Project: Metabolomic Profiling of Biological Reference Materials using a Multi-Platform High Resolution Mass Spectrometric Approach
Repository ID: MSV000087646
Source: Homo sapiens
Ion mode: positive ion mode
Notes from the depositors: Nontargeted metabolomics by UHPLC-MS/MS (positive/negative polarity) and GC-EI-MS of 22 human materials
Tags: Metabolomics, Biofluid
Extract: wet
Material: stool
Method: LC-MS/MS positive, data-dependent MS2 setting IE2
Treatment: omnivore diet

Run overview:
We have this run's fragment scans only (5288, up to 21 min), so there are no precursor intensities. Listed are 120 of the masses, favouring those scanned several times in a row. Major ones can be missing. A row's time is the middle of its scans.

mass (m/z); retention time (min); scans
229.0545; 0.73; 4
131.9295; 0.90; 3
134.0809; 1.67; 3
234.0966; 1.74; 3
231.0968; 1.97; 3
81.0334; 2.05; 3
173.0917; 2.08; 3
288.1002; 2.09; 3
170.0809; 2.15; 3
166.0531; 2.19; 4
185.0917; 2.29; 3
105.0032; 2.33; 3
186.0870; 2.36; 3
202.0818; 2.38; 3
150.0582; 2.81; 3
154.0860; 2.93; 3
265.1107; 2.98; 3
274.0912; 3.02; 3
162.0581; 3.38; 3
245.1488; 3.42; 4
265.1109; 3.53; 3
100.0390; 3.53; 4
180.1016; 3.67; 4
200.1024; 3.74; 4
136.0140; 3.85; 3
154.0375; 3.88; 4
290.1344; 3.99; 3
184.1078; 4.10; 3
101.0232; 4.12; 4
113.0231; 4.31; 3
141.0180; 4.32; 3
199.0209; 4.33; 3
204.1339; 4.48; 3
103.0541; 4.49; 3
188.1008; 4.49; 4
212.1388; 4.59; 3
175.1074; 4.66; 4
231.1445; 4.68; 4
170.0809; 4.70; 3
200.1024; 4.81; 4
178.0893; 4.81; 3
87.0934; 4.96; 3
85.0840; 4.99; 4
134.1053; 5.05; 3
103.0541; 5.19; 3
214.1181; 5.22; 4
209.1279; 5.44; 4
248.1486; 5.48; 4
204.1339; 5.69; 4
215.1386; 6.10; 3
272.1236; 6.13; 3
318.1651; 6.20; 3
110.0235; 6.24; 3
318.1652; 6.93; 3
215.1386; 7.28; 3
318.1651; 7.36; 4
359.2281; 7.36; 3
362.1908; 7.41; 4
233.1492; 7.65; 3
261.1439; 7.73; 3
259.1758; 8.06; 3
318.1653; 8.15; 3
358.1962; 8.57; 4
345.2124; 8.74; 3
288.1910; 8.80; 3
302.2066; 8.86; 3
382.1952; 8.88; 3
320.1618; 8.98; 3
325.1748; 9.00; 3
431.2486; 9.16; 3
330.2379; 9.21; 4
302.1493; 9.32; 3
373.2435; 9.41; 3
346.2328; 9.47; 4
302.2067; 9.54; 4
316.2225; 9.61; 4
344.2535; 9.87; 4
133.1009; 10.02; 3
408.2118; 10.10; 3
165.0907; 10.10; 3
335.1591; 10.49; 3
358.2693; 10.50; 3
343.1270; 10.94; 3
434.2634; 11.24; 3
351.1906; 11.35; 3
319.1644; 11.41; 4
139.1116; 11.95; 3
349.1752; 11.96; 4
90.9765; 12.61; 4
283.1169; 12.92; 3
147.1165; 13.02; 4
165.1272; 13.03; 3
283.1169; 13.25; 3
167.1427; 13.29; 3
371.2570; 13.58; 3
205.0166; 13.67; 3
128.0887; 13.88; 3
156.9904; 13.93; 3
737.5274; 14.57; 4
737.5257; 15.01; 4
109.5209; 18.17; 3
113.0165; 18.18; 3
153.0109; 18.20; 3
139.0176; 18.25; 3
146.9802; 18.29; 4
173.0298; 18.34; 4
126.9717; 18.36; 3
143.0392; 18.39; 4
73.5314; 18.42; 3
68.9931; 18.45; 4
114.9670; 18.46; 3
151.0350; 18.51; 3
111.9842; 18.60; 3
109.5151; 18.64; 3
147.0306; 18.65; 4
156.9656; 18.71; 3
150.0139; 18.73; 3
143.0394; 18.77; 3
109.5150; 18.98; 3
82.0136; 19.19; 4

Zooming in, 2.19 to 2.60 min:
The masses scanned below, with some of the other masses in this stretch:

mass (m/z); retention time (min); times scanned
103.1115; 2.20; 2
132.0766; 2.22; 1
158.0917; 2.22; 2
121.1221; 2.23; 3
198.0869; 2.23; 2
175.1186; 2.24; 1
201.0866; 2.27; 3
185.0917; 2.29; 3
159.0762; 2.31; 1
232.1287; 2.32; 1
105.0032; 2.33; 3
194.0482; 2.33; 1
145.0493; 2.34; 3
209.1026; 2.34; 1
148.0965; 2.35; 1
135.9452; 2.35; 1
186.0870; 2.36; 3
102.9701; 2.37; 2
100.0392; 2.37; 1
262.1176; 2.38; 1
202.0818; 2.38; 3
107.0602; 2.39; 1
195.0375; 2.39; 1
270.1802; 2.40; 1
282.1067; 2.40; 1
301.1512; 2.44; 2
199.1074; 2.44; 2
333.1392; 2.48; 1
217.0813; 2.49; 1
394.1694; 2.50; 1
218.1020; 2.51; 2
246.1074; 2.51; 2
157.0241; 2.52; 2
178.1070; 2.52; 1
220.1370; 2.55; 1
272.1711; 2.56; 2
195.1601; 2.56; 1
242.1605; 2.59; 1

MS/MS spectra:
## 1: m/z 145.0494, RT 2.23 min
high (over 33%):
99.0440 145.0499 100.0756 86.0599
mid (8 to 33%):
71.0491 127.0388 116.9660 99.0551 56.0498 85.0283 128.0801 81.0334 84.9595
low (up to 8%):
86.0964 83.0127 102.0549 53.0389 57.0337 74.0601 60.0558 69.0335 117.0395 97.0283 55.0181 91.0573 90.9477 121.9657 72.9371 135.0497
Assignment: Composition C6H9O4+; not identified further.
Fragment ions:
m/z 145.0499 precursor
m/z 127.0388 C6H7O3+ (loss of H2O)
m/z 99.0440 C5H7O2+ (loss of CH2O2)
m/z 97.0283 C5H5O2+ (loss of CH4O2)
m/z 85.0283 C4H5O2+ (loss of C2H4O2)
m/z 83.0127 C4H3O2+ (loss of C2H6O2)
m/z 81.0334 C5H5O+ (loss of CH2O2 + H2O)
m/z 71.0491 C4H7O+ (loss of C2H2O3)
m/z 69.0335 C4H5O+ (loss of C2H4O3)
m/z 57.0337 C3H5O+ (loss of C3H4O3)
m/z 53.0389 C4H5+ (loss of C2H4O4)

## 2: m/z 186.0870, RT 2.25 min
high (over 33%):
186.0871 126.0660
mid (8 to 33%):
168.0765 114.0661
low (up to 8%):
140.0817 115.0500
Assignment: Ion C7H12N3O3+, likely [M+H]+ of C7H11N3O3; structure open.
Fragment ions:
m/z 186.0871 precursor
m/z 168.0765 C7H10N3O2+ (loss of H2O)
m/z 140.0817 C6H10N3O+ (loss of CH2O2)
m/z 126.0660 C5H8N3O+ (loss of C2H4O2)
m/z 114.0661 C4H8N3O+ (loss of C3H4O2)
Candidates for C7H11N3O3 [M+H]+, with the chance of each:
9% CN1CC(=O)NC1=NCCC(=O)O
5% 3-(2-amino-6-oxo-4,5-dihydropyrimidin-3-yl)propanoic acid, NC1=NC(=O)CCN1CCC(=O)O
86% none of these

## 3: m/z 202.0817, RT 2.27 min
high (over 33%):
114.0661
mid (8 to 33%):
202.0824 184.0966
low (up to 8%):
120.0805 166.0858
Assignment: Ion C7H12N3O4+, likely [M+H]+ of C7H11N3O4; structure open.
Fragment ions:
m/z 202.0824 precursor
m/z 114.0661 C4H8N3O+ (loss of C3H4O3)

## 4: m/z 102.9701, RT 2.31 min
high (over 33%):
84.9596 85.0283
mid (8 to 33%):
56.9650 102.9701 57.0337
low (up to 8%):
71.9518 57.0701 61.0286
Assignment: Reads as inorganic or metal-containing ion. A better scan would help confirm this.

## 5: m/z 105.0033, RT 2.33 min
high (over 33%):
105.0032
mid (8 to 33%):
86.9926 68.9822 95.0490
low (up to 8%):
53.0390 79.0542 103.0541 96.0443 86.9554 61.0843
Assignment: Precursor loses H2O to 86.9926, 2 H2O to 68.9822.

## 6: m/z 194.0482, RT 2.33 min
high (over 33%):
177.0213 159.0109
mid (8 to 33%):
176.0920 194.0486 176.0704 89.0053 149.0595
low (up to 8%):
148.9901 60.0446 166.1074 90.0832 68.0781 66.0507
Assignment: Tentative composition C6H12NO4S+.
Fragment ions:
m/z 194.0486 precursor
m/z 177.0213 C6H9O4S+ (loss of NH3)
m/z 159.0109 C6H7O3S+ (loss of H2O + NH3)
m/z 148.9901 C4H5O4S+ (loss of C2H7N)
m/z 89.0053 C3H5OS+
m/z 60.0446 C2H6NO+

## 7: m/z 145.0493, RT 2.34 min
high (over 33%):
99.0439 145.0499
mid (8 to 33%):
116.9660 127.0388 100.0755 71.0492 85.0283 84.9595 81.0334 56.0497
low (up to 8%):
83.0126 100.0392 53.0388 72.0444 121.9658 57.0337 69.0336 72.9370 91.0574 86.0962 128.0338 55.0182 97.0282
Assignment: Composition C6H9O4+; not identified further.
Fragment ions:
m/z 145.0499 precursor
m/z 127.0388 C6H7O3+ (loss of H2O)
m/z 99.0439 C5H7O2+ (loss of CH2O2)
m/z 85.0283 C4H5O2+ (loss of C2H4O2)
m/z 83.0126 C4H3O2+ (loss of C2H6O2)
m/z 81.0334 C5H5O+ (loss of CH2O2 + H2O)
m/z 71.0492 C4H7O+ (loss of C2H2O3)
m/z 69.0336 C4H5O+ (loss of C2H4O3)
m/z 57.0337 C3H5O+ (loss of C3H4O3)
m/z 53.0388 C4H5+ (loss of C2H4O4)

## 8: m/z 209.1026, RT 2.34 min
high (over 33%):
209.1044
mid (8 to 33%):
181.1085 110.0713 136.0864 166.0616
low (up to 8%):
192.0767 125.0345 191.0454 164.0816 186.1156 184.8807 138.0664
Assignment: Composition C9H13N4O2+; not identified further. Likely class: Carboxylic acids and derivatives.
Fragment ions:
m/z 209.1044 precursor
m/z 192.0767 C9H10N3O2+ (loss of NH3)
m/z 181.1085 C8H13N4O+ (loss of CO)
m/z 166.0616 C7H8N3O2+ (loss of C2H5N)
m/z 164.0816 C8H10N3O+ (loss of CH3NO)
m/z 138.0664 C6H8N3O+ (loss of C3H5NO)
m/z 136.0864 C7H10N3+ (loss of C2H3NO2)
m/z 125.0345 C5H5N2O2+ (loss of C4H8N2)
m/z 110.0713 C5H8N3+ (loss of C4H5NO2)

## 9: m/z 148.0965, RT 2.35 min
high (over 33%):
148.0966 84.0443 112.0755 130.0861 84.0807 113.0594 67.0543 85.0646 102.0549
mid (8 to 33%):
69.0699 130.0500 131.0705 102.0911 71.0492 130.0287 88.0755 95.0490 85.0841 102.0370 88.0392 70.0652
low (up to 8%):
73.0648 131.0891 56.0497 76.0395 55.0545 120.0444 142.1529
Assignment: Composition C6H14NO3+; not identified further.
Fragment ions:
m/z 148.0966 precursor
m/z 131.0705 C6H11O3+ (loss of NH3)
m/z 130.0861 C6H12NO2+ (loss of H2O)
m/z 113.0594 C6H9O2+ (loss of H2O + NH3)
m/z 112.0755 C6H10NO+ (loss of 2 H2O)
m/z 102.0911 C5H12NO+ (loss of CH2O2)
m/z 102.0549 C4H8NO2+ (loss of C2H6O)
m/z 95.0490 C6H7O+ (loss of 2 H2O + NH3)
m/z 88.0755 C4H10NO+ (loss of C2H4O2)
m/z 88.0392 C3H6NO2+ (loss of C3H8O)
m/z 85.0646 C5H9O+ (loss of CH5NO2)
m/z 84.0807 C5H10N+ (loss of CH2O2 + H2O)
m/z 84.0443 C4H6NO+
m/z 76.0395 C2H6NO2+ (loss of C4H8O)
m/z 73.0648 C4H9O+ (loss of C2H5NO2)
m/z 71.0492 C4H7O+ (loss of C2H7NO2)
m/z 70.0652 C4H8N+ (loss of C2H6O3)
m/z 69.0699 C5H9+ (loss of CH5NO3)
m/z 67.0543 C5H7+
m/z 56.0497 C3H6N+ (loss of C3H8O3)
m/z 55.0545 C4H7+ (loss of C2H7NO3)

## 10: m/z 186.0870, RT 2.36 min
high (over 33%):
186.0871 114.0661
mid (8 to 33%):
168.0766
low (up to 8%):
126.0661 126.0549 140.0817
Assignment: Composition C7H12N3O3+; not identified further.
Fragment ions:
m/z 186.0871 precursor
m/z 168.0766 C7H10N3O2+ (loss of H2O)
m/z 126.0661 C5H8N3O+ (loss of C2H4O2)
m/z 114.0661 C4H8N3O+ (loss of C3H4O2)

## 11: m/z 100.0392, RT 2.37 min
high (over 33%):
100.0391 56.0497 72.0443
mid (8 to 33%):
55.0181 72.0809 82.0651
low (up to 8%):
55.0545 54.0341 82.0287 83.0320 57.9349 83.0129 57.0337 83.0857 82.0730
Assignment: Ion C4H6NO2+, likely [M+H]+ of C4H5NO2; structure open.
Fragment ions:
m/z 100.0391 precursor
m/z 83.0129 C4H3O2+ (loss of NH3)
m/z 82.0287 C4H4NO+ (loss of H2O)
m/z 72.0443 C3H6NO+ (loss of CO)
m/z 57.0337 C3H5O+ (loss of HNCO)
m/z 56.0497 C3H6N+ (loss of CO2)
m/z 55.0181 C3H3O+ (loss of CH3NO)
m/z 54.0341 C3H4N+ (loss of CH2O2)
Candidates for C4H5NO2 [M+H]+, with the chance of each:
17% Succinimide, O=C1CCC(=O)N1
12% 5-iminooxolan-2-one, N=C1CCC(=O)O1
71% none of these

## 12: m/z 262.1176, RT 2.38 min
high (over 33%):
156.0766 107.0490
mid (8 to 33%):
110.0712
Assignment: Ion C13H16N3O3+, likely [M+H]+ of C13H15N3O3; structure open.
Fragment ions:
m/z 156.0766 C6H10N3O2+
m/z 110.0712 C5H8N3+
m/z 107.0490 C7H7O+

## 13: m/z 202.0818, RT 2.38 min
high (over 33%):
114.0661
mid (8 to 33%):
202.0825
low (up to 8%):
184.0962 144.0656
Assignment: Ion C7H12N3O4+, likely [M+H]+ of C7H11N3O4; structure open.
Fragment ions:
m/z 202.0825 precursor
m/z 114.0661 C4H8N3O+ (loss of C3H4O3)

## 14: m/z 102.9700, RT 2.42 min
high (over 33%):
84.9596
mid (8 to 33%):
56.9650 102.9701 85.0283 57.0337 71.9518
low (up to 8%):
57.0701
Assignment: Reads as inorganic or metal-containing ion. A better scan would help confirm this.

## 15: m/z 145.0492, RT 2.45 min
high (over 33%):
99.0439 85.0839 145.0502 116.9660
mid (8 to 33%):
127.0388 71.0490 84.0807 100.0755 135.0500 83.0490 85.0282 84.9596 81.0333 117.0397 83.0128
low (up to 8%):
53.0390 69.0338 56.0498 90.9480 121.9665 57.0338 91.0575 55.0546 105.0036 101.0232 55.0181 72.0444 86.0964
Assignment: Precursor loses H2O to 127.0388, CH2O2 to 99.0439, C2H4O2 to 85.0282, C2H2O3 to 71.0490. By mass alone: 127.0388 C6H7O3+, 99.0439 C5H7O2+, 85.0282 C4H5O2+, 83.0490 C5H7O+, 83.0128 C4H3O2+, 81.0333 C5H5O+, 71.0490 C4H7O+, 69.0338 C4H5O+, 53.0390 C4H5+.

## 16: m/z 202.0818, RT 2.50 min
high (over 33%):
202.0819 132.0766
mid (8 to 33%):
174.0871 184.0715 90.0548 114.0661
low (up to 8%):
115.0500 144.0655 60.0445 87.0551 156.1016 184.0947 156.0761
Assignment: Precursor loses H2O to 184.0715, CO to 174.0871. By mass alone: 174.0871 C6H12N3O3+, 144.0655 C6H10NO3+, 115.0500 C4H7N2O2+, 114.0661 C4H8N3O+, 90.0548 C3H8NO2+, 87.0551 C3H7N2O+, 60.0445 C2H6NO+.

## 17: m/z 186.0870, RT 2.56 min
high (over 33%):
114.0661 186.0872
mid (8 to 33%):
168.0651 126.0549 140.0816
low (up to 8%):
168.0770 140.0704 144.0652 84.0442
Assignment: Composition C7H12N3O3+; not identified further.
Fragment ions:
m/z 186.0872 precursor
m/z 168.0770 C7H10N3O2+ (loss of H2O)
m/z 144.0652 C6H10NO3+ (loss of CH2N2)
m/z 140.0816 C6H10N3O+ (loss of CH2O2)
m/z 126.0549 C6H8NO2+ (loss of CH4N2O)
m/z 114.0661 C4H8N3O+ (loss of C3H4O2)

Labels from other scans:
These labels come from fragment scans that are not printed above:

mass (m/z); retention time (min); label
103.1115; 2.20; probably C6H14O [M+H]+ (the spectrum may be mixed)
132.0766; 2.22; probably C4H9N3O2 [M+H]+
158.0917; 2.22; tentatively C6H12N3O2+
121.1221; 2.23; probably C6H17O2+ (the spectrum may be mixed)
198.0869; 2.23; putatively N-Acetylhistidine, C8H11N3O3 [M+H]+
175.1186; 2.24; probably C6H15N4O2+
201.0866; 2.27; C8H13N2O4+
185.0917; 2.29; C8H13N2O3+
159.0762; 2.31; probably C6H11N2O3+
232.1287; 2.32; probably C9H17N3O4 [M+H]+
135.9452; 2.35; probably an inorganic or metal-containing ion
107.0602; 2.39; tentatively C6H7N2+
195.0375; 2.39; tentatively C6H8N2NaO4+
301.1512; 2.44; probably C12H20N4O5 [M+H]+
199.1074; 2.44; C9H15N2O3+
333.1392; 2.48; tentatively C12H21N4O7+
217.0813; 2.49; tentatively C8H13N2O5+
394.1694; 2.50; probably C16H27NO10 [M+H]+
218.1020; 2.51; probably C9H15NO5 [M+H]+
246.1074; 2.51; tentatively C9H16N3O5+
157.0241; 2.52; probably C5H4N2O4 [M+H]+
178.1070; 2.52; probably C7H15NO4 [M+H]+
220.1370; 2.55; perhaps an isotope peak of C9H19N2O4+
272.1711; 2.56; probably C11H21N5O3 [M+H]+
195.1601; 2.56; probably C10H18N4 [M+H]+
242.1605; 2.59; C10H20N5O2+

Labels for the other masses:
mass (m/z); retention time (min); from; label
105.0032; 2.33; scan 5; unknown
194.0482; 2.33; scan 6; tentatively C6H12NO4S+
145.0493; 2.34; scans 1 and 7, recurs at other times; C6H9O4+ (perhaps background, or a peak's tail)
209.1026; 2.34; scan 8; C9H13N4O2+
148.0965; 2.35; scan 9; C6H14NO3+
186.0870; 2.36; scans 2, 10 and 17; probably C7H11N3O3 [M+H]+
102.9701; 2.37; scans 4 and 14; probably an inorganic or metal-containing ion
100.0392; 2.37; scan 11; probably C4H5NO2 [M+H]+
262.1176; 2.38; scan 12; probably C13H15N3O3 [M+H]+
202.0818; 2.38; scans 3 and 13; probably C7H11N3O4 [M+H]+
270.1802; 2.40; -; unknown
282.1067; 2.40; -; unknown